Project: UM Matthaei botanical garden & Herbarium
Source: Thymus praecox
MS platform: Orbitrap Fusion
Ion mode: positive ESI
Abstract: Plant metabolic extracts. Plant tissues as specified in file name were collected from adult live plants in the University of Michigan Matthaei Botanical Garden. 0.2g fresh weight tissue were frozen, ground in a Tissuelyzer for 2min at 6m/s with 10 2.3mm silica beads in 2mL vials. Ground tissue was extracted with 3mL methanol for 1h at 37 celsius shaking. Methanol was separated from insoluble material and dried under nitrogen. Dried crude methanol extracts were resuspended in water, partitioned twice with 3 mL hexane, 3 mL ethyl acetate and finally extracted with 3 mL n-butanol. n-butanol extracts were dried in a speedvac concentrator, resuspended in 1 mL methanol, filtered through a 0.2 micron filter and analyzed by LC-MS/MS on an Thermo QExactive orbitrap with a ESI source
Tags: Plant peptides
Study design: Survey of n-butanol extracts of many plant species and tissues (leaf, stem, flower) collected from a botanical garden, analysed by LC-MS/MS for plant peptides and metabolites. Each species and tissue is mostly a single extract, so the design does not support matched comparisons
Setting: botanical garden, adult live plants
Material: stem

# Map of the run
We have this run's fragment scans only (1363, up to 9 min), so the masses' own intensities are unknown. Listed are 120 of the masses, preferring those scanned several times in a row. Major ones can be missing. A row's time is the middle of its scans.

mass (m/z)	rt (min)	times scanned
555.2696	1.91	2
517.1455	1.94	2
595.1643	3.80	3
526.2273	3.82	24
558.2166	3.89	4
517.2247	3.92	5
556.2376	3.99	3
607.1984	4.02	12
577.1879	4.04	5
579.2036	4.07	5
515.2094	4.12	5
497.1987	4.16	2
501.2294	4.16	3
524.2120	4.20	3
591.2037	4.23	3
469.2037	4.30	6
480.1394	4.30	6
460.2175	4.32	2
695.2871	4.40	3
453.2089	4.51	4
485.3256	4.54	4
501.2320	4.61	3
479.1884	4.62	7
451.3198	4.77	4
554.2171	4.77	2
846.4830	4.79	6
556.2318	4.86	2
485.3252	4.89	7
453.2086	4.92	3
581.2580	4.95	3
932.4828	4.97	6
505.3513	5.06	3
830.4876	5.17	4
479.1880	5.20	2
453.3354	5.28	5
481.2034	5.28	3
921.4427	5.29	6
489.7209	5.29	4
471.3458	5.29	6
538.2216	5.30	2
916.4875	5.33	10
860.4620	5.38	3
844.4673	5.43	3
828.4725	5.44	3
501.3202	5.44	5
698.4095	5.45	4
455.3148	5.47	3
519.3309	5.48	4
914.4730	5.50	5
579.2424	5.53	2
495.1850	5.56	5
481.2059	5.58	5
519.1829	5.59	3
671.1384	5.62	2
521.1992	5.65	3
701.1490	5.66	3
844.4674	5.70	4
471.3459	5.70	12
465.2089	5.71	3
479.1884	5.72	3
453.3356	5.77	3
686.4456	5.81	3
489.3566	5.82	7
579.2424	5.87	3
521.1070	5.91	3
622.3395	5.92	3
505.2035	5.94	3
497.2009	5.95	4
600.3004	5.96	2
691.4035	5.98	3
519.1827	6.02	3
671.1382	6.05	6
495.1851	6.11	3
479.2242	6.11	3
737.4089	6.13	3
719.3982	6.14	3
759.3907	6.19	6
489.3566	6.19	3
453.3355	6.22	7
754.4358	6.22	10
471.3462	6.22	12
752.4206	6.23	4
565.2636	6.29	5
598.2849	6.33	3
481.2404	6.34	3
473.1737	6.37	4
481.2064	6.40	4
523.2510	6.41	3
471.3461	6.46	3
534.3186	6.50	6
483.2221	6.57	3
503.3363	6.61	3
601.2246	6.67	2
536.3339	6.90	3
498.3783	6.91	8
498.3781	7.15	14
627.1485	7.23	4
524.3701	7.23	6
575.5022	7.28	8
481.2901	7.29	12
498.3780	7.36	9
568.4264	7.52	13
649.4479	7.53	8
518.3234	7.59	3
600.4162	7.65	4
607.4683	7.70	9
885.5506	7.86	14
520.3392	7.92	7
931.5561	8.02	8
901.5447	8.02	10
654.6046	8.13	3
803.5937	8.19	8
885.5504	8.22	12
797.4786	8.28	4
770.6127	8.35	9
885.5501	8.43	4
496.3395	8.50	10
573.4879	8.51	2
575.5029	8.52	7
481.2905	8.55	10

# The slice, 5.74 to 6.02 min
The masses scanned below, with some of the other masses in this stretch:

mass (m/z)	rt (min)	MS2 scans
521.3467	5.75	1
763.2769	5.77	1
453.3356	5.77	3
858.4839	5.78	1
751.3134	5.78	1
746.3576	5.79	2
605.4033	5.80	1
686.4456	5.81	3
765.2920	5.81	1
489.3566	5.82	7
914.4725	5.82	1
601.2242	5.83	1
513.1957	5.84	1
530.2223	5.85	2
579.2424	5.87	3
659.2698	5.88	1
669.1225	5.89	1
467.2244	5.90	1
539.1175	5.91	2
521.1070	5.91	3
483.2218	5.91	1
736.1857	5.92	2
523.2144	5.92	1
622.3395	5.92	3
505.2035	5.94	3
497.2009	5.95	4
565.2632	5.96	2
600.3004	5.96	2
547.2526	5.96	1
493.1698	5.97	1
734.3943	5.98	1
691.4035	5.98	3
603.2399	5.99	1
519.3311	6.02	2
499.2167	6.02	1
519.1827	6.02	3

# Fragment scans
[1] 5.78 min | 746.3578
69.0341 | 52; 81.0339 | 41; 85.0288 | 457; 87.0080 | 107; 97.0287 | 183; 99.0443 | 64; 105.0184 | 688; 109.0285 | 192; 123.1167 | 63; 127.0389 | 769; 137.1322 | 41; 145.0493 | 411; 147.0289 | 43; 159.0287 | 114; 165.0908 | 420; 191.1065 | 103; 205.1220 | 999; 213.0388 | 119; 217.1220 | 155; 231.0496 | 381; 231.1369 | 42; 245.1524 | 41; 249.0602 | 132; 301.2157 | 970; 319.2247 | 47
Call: Ion C35H56NO16+, likely [M+NH4]+ of C35H52O16; structure open. Confidence 0.99. Likely class: Prenol lipids.
Peaks:
319.2247 C20H31O3+
301.2157 C20H29O2+
249.0602 C9H13O8+
245.1524 C16H21O2+
231.1369 C15H19O2+
231.0496 C9H11O7+
217.1220 C14H17O2+
213.0388 C9H9O6+
205.1220 C13H17O2+
191.1065 C12H15O2+
165.0908 C10H13O2+
159.0287 C6H7O5+
147.0289 C5H7O5+
145.0493 C6H9O4+
137.1322 C10H17+
127.0389 C6H7O3+
123.1167 C9H15+
109.0285 C6H5O2+
105.0184 C3H5O4+
99.0443 C5H7O2+
97.0287 C5H5O2+
87.0080 C3H3O3+
85.0288 C4H5O2+
81.0339 C5H5O+
69.0341 C4H5O+

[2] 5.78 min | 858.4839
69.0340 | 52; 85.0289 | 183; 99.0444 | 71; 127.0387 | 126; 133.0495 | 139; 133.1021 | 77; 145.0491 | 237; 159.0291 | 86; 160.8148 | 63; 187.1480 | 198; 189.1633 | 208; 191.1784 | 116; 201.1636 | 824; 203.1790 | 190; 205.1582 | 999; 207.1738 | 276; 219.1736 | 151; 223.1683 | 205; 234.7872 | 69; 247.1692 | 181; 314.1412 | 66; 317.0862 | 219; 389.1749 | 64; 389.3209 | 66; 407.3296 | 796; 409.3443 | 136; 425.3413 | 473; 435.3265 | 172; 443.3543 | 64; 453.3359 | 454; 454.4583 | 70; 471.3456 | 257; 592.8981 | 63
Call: Ion C43H72NO16+, likely [M+NH4]+ of C43H68O16; structure open. Confidence 0.95.
Peaks:
471.3456 C30H47O4+
453.3359 C30H45O3+
435.3265 C30H43O2+
425.3413 C29H45O2+
409.3443 C29H45O+
407.3296 C29H43O+
389.3209 C29H41+
389.1749 C25H25O4+
317.0862 C13H17O9+
247.1692 C16H23O2+
223.1683 C14H23O2+
219.1736 C15H23O+
207.1738 C14H23O+
205.1582 C14H21O+
203.1790 C15H23+
201.1636 C15H21+
191.1784 C14H23+
189.1633 C14H21+
187.1480 C14H19+
159.0291 C6H7O5+
145.0491 C6H9O4+
133.0495 C5H9O4+
127.0387 C6H7O3+
99.0444 C5H7O2+
85.0289 C4H5O2+
69.0340 C4H5O+

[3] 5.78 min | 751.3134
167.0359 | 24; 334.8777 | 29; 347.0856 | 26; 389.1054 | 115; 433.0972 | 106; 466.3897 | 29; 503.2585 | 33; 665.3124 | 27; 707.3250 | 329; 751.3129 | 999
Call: Comes out with scan 1, and the two masses fit one molecule, C35H52O16, as [M+NH4]+ there and [M+Na]+ here. That would make the ion C35H52NaO16+.
Peaks:
751.3129 C35H52NaO16+ (precursor)
707.3250 C34H52NaO14+
665.3124 C32H50NaO13+
503.2585 C26H40NaO8+
433.0972 C17H21O13+
Chance of each structure for C35H52O16 [M+Na]+:
C=C1CCC2C(C)(COC3OC(COC(=O)CC(=O)O)C(O)C(OC4OC(CO)C(O)C(O)C4O)C3O)CCCC2(C)C1CCC1=CCOC1=O (in silico): 9%
C=C1CCC2C(C)(COC3OC(COC(=O)CC(=O)O)C(O)C(O)C3OC3OC(CO)C(O)C(O)C3O)CCCC2(C)C1CCC1=CCOC1=O (in silico): 4%
something else: 87%

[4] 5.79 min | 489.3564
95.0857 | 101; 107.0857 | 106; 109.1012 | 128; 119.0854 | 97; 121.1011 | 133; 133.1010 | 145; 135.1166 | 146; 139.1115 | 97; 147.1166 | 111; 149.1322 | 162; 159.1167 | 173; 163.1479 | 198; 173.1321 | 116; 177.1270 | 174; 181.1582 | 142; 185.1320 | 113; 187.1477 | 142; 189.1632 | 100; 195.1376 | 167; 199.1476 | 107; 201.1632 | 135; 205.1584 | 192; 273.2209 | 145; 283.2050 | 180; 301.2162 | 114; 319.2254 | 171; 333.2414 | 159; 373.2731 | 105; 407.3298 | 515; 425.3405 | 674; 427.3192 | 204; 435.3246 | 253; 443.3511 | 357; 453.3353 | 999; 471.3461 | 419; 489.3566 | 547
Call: Composition C30H49O5+; not identified further. Confidence 1.00. Likely class: Prenol lipids.
Peaks:
489.3566 C30H49O5+ (precursor)
471.3461 C30H47O4+
453.3353 C30H45O3+
443.3511 C29H47O3+
435.3246 C30H43O2+
427.3192 C28H43O3+
425.3405 C29H45O2+
407.3298 C29H43O+
373.2731 C24H37O3+
333.2414 C21H33O3+
319.2254 C20H31O3+
301.2162 C20H29O2+
283.2050 C20H27O+
273.2209 C19H29O+
205.1584 C14H21O+
201.1632 C15H21+
199.1476 C15H19+
195.1376 C12H19O2+
189.1632 C14H21+
187.1477 C14H19+
185.1320 C14H17+
181.1582 C12H21O+
177.1270 C12H17O+
173.1321 C13H17+
163.1479 C12H19+
159.1167 C12H15+
149.1322 C11H17+
147.1166 C11H15+
139.1115 C9H15O+
135.1166 C10H15+
133.1010 C10H13+
121.1011 C9H13+
119.0854 C9H11+
109.1012 C8H13+
107.0857 C8H11+
95.0857 C7H11+

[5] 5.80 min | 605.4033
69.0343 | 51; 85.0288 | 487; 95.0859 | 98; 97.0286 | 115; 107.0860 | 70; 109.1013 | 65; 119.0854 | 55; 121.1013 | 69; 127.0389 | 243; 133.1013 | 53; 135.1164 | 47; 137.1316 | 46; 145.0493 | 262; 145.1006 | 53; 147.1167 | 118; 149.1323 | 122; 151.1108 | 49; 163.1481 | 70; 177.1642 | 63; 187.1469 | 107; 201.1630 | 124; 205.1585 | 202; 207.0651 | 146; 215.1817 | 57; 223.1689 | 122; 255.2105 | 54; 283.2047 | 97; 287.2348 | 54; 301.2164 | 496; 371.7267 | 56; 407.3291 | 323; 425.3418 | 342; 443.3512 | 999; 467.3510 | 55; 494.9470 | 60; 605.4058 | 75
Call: Best ion formula, uncertain: C35H57O8+. Confidence 0.82.
Peaks:
605.4058 C35H57O8+ (precursor)
467.3510 C31H47O3+
443.3512 C29H47O3+
425.3418 C29H45O2+
407.3291 C29H43O+
301.2164 C20H29O2+
283.2047 C20H27O+
255.2105 C19H27+
223.1689 C14H23O2+
207.0651 C11H11O4+
205.1585 C14H21O+
201.1630 C15H21+
187.1469 C14H19+
177.1642 C13H21+
163.1481 C12H19+
151.1108 C10H15O+
149.1323 C11H17+
147.1167 C11H15+
145.1006 C11H13+
145.0493 C6H9O4+
137.1316 C10H17+
135.1164 C10H15+
133.1013 C10H13+
127.0389 C6H7O3+
121.1013 C9H13+
119.0854 C9H11+
109.1013 C8H13+
107.0860 C8H11+
97.0286 C5H5O2+
95.0859 C7H11+
85.0288 C4H5O2+
69.0343 C4H5O+

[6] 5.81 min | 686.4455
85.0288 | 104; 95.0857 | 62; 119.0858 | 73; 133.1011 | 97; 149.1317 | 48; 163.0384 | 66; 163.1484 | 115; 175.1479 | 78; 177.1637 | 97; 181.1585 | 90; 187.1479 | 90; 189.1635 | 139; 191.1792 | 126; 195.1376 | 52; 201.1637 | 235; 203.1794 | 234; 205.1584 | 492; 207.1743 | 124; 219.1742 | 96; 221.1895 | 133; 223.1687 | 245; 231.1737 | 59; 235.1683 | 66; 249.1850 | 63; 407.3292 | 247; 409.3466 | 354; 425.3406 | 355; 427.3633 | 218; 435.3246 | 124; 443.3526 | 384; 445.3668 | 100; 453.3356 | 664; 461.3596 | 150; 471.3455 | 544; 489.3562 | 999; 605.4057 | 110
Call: Composition C36H64NO11+; not identified further. Confidence 1.00. Likely class: Prenol lipids.
Peaks:
605.4057 C35H57O8+
489.3562 C30H49O5+
461.3596 C29H49O4+
445.3668 C29H49O3+
443.3526 C29H47O3+
249.1850 C16H25O2+
235.1683 C15H23O2+
231.1737 C16H23O+
223.1687 C14H23O2+
221.1895 C15H25O+
219.1742 C15H23O+
207.1743 C14H23O+
205.1584 C14H21O+
203.1794 C15H23+
201.1637 C15H21+
195.1376 C12H19O2+
191.1792 C14H23+
189.1635 C14H21+
187.1479 C14H19+
181.1585 C12H21O+
177.1637 C13H21+
175.1479 C13H19+
163.1484 C12H19+
163.0384 C9H7O3+
149.1317 C11H17+
133.1011 C10H13+
119.0858 C9H11+
95.0857 C7H11+
85.0288 C4H5O2+

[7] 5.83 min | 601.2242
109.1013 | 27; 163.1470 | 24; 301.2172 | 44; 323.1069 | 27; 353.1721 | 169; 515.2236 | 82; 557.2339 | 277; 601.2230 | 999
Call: Precursor loses CO2 to 557.2339, C3H2O3 to 515.2236. Low-mass fragments fit 109.1013 C8H13+.

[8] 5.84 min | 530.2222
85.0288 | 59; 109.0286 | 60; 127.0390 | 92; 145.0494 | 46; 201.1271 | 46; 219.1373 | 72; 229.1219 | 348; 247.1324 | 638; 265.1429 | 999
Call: Ion C24H36NO12+, likely [M+NH4]+ of C24H32O12; structure open. Confidence 0.99.
Peaks:
265.1429 C15H21O4+
247.1324 C15H19O3+
229.1219 C15H17O2+
219.1373 C14H19O2+
201.1271 C14H17O+
145.0494 C6H9O4+
127.0390 C6H7O3+
109.0286 C6H5O2+
85.0288 C4H5O2+

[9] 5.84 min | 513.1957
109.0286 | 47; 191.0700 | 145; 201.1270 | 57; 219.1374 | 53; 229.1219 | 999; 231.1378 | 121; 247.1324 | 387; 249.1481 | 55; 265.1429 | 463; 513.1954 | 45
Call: Appears at about the same time as scan 8, and the two masses fit one molecule, C24H32O12, as [M+NH4]+ there and [M+H]+ here. That would make the ion C24H33O12+.
Peaks:
513.1954 C24H33O12+ (precursor)
265.1429 C15H21O4+
249.1481 C15H21O3+
247.1324 C15H19O3+
231.1378 C15H19O2+
229.1219 C15H17O2+
219.1374 C14H19O2+
201.1270 C14H17O+
191.0700 C11H11O3+
109.0286 C6H5O2+

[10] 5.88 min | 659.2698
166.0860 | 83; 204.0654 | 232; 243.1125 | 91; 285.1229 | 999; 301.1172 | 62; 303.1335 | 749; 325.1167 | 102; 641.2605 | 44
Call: Ion C35H39N4O9+, likely [M+H]+ of C35H38N4O9; structure open. Confidence 0.92. Likely class: Tetrapyrroles and derivatives.
Peaks:
641.2605 C35H37N4O8+
325.1167 C18H17N2O4+
303.1335 C16H19N2O4+
301.1172 C16H17N2O4+
285.1229 C16H17N2O3+
243.1125 C14H15N2O2+
204.0654 C11H10NO3+
166.0860 C9H12NO2+
Chance of each structure for C35H38N4O9 [M+H]+:
COC(=O)C1C(=O)c2c([nH]c(Cc3[nH]c(C=O)c(C)c3CCO)c2C)C1c1[nH]c(C=C2NC(=O)C(C3CO3)=C2C)c(C)c1CCC(=O)O (in silico): 20%
something else: 80%

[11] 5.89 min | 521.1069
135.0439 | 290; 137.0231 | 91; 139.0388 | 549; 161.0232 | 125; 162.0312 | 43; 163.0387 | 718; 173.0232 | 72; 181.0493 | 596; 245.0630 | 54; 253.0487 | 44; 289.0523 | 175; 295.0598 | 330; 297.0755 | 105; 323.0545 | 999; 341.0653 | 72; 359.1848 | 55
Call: Ion C27H21O11+, likely [M+H]+ of C27H20O11; structure open. Confidence 0.94.
Peaks:
341.0653 C18H13O7+
323.0545 C18H11O6+
297.0755 C17H13O5+
295.0598 C17H11O5+
253.0487 C15H9O4+
181.0493 C9H9O4+
163.0387 C9H7O3+
161.0232 C9H5O3+
139.0388 C7H7O3+
137.0231 C7H5O3+
135.0439 C8H7O2+
Chance of each structure for C27H22O12 [M+H-H2O]+:
Lithospermic acid, O=C(C=Cc1ccc(O)c2c1C(C(=O)O)C(c1ccc(O)c(O)c1)O2)OC(Cc1ccc(O)c(O)c1)C(=O)O: 9%
O=C(O)C=Cc1ccc(O)c2c1C(C(=O)OC(Cc1ccc(O)c(O)c1)C(=O)O)C(c1ccc(O)c(O)c1)O2: 8%
something else: 83%

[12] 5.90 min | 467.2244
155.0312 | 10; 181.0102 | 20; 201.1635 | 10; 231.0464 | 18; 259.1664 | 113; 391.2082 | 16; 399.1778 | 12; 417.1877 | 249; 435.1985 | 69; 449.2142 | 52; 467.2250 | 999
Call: Best ion formula, uncertain: C22H36NaO9+. Confidence 0.79.
Peaks:
467.2250 C22H36NaO9+ (precursor)
449.2142 C22H34NaO8+
435.1985 C21H32NaO8+
391.2082 C20H32NaO6+
259.1664 C15H24NaO2+
231.0464 C7H12NaO7+
201.1635 C15H21+
181.0102 C6H6NaO5+
155.0312 C5H8NaO4+

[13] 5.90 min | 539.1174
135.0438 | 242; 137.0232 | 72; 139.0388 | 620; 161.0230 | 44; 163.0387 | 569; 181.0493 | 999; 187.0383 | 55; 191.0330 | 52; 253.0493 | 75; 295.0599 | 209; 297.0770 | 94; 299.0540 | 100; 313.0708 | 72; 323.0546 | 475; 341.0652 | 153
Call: Ion C27H23O12+, likely [M+H]+ of C27H22O12; structure open. Confidence 0.98.
Peaks:
341.0652 C18H13O7+
323.0546 C18H11O6+
313.0708 C17H13O6+
299.0540 C16H11O6+
295.0599 C17H11O5+
253.0493 C15H9O4+
191.0330 C10H7O4+
187.0383 C11H7O3+
181.0493 C9H9O4+
163.0387 C9H7O3+
161.0230 C9H5O3+
139.0388 C7H7O3+
137.0232 C7H5O3+
135.0438 C8H7O2+
Chance of each structure for C27H22O12 [M+H]+:
Clinopodic acid C, O=C(C=Cc1ccc2c(c1)OC(C(=O)O)C(c1ccc(O)c(O)c1)O2)OC(Cc1ccc(O)c(O)c1)C(=O)O: 26%
O=C(C=Cc1ccc2c(c1)OC(c1ccc(O)c(O)c1)C(C(=O)O)O2)OC(Cc1ccc(O)c(O)c1)C(=O)O: 5%
O=C(C=Cc1ccc(OC(=Cc2ccc(O)c(O)c2)C(=O)O)c(O)c1)OC(Cc1ccc(O)cc1O)C(=O)O: 4%
O=C(O)C=Cc1ccc(O)c2c1C(C(=O)OC(Cc1ccc(O)c(O)c1)C(=O)O)C(c1ccc(O)c(O)c1)O2: 4%
something else: 61%

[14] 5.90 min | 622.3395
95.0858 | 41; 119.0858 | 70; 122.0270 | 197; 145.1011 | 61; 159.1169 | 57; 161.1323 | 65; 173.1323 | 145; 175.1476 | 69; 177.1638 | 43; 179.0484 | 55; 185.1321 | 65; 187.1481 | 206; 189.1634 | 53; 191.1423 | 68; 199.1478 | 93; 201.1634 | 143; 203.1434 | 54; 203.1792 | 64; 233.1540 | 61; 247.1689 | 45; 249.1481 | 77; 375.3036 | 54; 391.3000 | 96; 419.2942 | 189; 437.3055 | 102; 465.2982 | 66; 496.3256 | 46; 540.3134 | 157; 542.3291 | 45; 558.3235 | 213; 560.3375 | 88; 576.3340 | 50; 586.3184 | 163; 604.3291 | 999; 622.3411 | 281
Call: Precursor loses H2O to 604.3291, 2 H2O to 586.3184, CH2O2 + H2O to 558.3235. Low-mass fragments fit 173.1323 C13H17+, 161.1323 C12H17+, 159.1169 C12H15+, 145.1011 C11H13+, 119.0858 C9H11+. Ranked ion formulas (unconfirmed): C33H52NO8S+, score 0.22.

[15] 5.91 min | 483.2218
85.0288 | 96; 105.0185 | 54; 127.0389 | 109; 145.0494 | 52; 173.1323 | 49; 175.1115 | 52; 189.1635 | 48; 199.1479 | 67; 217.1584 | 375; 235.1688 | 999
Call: Composition C24H35O10+; not identified further. Confidence 0.97. Likely class: Prenol lipids.
Peaks:
235.1688 C15H23O2+
217.1584 C15H21O+
199.1479 C15H19+
189.1635 C14H21+
175.1115 C12H15O+
173.1323 C13H17+
145.0494 C6H9O4+
127.0389 C6H7O3+
105.0185 C3H5O4+
85.0288 C4H5O2+

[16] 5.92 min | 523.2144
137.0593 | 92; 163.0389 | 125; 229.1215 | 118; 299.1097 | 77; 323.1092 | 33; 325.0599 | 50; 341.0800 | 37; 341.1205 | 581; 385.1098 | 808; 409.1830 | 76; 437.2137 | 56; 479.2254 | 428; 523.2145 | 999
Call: Ion C24H36NaO11+, likely [M+Na]+ of C24H36O11; structure open. Confidence 0.87.
Peaks:
523.2145 C24H36NaO11+ (precursor)
479.2254 C23H36NaO9+
437.2137 C21H34NaO8+
385.1098 C15H22NaO10+
341.1205 C14H22NaO8+
323.1092 C14H20NaO7+
299.1097 C12H20NaO7+
229.1215 C15H17O2+
163.0389 C9H7O3+
137.0593 C8H9O2+

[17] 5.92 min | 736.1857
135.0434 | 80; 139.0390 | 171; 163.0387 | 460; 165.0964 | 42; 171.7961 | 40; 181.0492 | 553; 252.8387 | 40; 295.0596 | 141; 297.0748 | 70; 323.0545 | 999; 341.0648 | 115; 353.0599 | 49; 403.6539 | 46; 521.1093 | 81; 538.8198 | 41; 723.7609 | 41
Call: Level 3: C36H30O16 | [M+NH4]+ | Salvianolic acid B or isomer | O=C(C=Cc1ccc(O)c2c1C(C(=O)OC(Cc1ccc(O)c(O)c1)C(=O)O)C(c1ccc(O)c(O)c1)O2)OC(Cc1ccc(O)c(O)c1)C(=O)O. Belongs to Phenylpropanoids and polyketides > 2-arylbenzofuran flavonoids.
Peaks:
341.0648 C18H13O7+
323.0545 C18H11O6+
295.0596 C17H11O5+
181.0492 C9H9O4+
163.0387 C9H7O3+
139.0390 C7H7O3+
135.0434 C8H7O2+

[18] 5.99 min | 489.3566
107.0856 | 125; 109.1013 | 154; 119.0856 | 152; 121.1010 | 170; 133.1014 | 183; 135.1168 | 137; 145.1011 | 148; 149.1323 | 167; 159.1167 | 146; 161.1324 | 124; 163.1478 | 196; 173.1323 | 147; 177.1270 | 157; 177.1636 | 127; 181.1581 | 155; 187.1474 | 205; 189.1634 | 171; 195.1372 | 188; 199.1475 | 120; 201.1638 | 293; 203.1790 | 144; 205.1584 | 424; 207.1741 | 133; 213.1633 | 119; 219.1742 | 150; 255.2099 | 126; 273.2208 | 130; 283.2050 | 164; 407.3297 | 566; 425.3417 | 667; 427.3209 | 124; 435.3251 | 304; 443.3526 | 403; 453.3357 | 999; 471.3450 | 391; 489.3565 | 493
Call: Composition C30H49O5+; not identified further. Confidence 1.00. Likely class: Prenol lipids.
Peaks:
489.3565 C30H49O5+ (precursor)
471.3450 C30H47O4+
453.3357 C30H45O3+
443.3526 C29H47O3+
435.3251 C30H43O2+
427.3209 C28H43O3+
425.3417 C29H45O2+
407.3297 C29H43O+
283.2050 C20H27O+
273.2208 C19H29O+
255.2099 C19H27+
219.1742 C15H23O+
213.1633 C16H21+
207.1741 C14H23O+
205.1584 C14H21O+
203.1790 C15H23+
201.1638 C15H21+
199.1475 C15H19+
195.1372 C12H19O2+
189.1634 C14H21+
187.1474 C14H19+
181.1581 C12H21O+
177.1636 C13H21+
177.1270 C12H17O+
173.1323 C13H17+
163.1478 C12H19+
161.1324 C12H17+
159.1167 C12H15+
149.1323 C11H17+
145.1011 C11H13+
135.1168 C10H15+
133.1014 C10H13+
121.1010 C9H13+
119.0856 C9H11+
109.1013 C8H13+
107.0856 C8H11+

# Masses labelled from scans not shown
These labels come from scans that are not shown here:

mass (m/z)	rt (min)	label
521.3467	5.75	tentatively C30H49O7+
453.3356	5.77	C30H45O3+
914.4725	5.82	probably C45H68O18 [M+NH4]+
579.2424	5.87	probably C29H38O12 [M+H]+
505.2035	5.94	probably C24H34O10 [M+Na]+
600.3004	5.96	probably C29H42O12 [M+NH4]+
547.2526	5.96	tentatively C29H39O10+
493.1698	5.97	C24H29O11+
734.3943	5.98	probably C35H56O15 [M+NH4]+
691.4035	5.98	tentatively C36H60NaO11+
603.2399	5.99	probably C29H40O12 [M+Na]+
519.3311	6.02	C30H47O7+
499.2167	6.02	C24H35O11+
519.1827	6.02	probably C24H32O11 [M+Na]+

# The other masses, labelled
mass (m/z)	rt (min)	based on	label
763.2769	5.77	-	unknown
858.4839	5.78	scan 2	probably C43H68O16 [M+NH4]+
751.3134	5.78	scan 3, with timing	probably [M+Na]+ of the molecule that gives 746.3576 (C35H52O16)
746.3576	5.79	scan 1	probably C35H52O16 [M+NH4]+
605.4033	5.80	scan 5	tentatively C35H57O8+
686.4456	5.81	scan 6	C36H64NO11+
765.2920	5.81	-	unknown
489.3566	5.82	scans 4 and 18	C30H49O5+
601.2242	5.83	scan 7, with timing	probably [M+Na]+ of the molecule that gives 579.2424 (C29H38O12)
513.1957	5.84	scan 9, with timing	probably [M+H]+ of the molecule that gives 530.2223 (C24H32O12)
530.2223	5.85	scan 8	probably C24H32O12 [M+NH4]+
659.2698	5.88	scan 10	probably C35H38N4O9 [M+H]+
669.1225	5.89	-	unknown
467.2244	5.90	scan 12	tentatively C22H36NaO9+
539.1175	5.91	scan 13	probably C27H22O12 [M+H]+
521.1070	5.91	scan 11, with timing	probably [M+H-H2O]+ of the molecule that gives 539.1175 (C27H22O12)
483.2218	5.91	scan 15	C24H35O10+
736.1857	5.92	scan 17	tentatively Salvianolic acid B or an isomer, C36H30O16 [M+NH4]+
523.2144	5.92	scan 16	probably C24H36O11 [M+Na]+
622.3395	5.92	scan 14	unknown
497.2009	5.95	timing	probably [M+H]+ of the molecule that gives 519.1827 (C24H32O11)
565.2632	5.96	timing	probably [M+H-H2O]+ of the molecule that gives 600.3004 (C29H42O12)

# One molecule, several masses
- At 5.79 min, 2 masses probably come from one molecule, C35H52O16: 746.3576 [M+NH4]+ and 751.3134 [M+Na]+.
- At 5.85 min, 2 masses probably come from one molecule, C24H32O12: 530.2223 [M+NH4]+ and 513.1957 [M+H]+.
- At 5.87 min, 2 masses probably come from one molecule, C29H38O12: 579.2424 [M+H]+ and 601.2242 [M+Na]+.
- At 5.91 min, 2 masses probably come from one molecule, C27H22O12: 539.1175 [M+H]+ and 521.1070 [M+H-H2O]+.
- At 5.96 min, 2 masses probably come from one molecule, C29H42O12: 600.3004 [M+NH4]+ and 565.2632 [M+H-H2O]+.
- At 6.02 min, 2 masses probably come from one molecule, C24H32O11: 519.1827 [M+Na]+ and 497.2009 [M+H]+.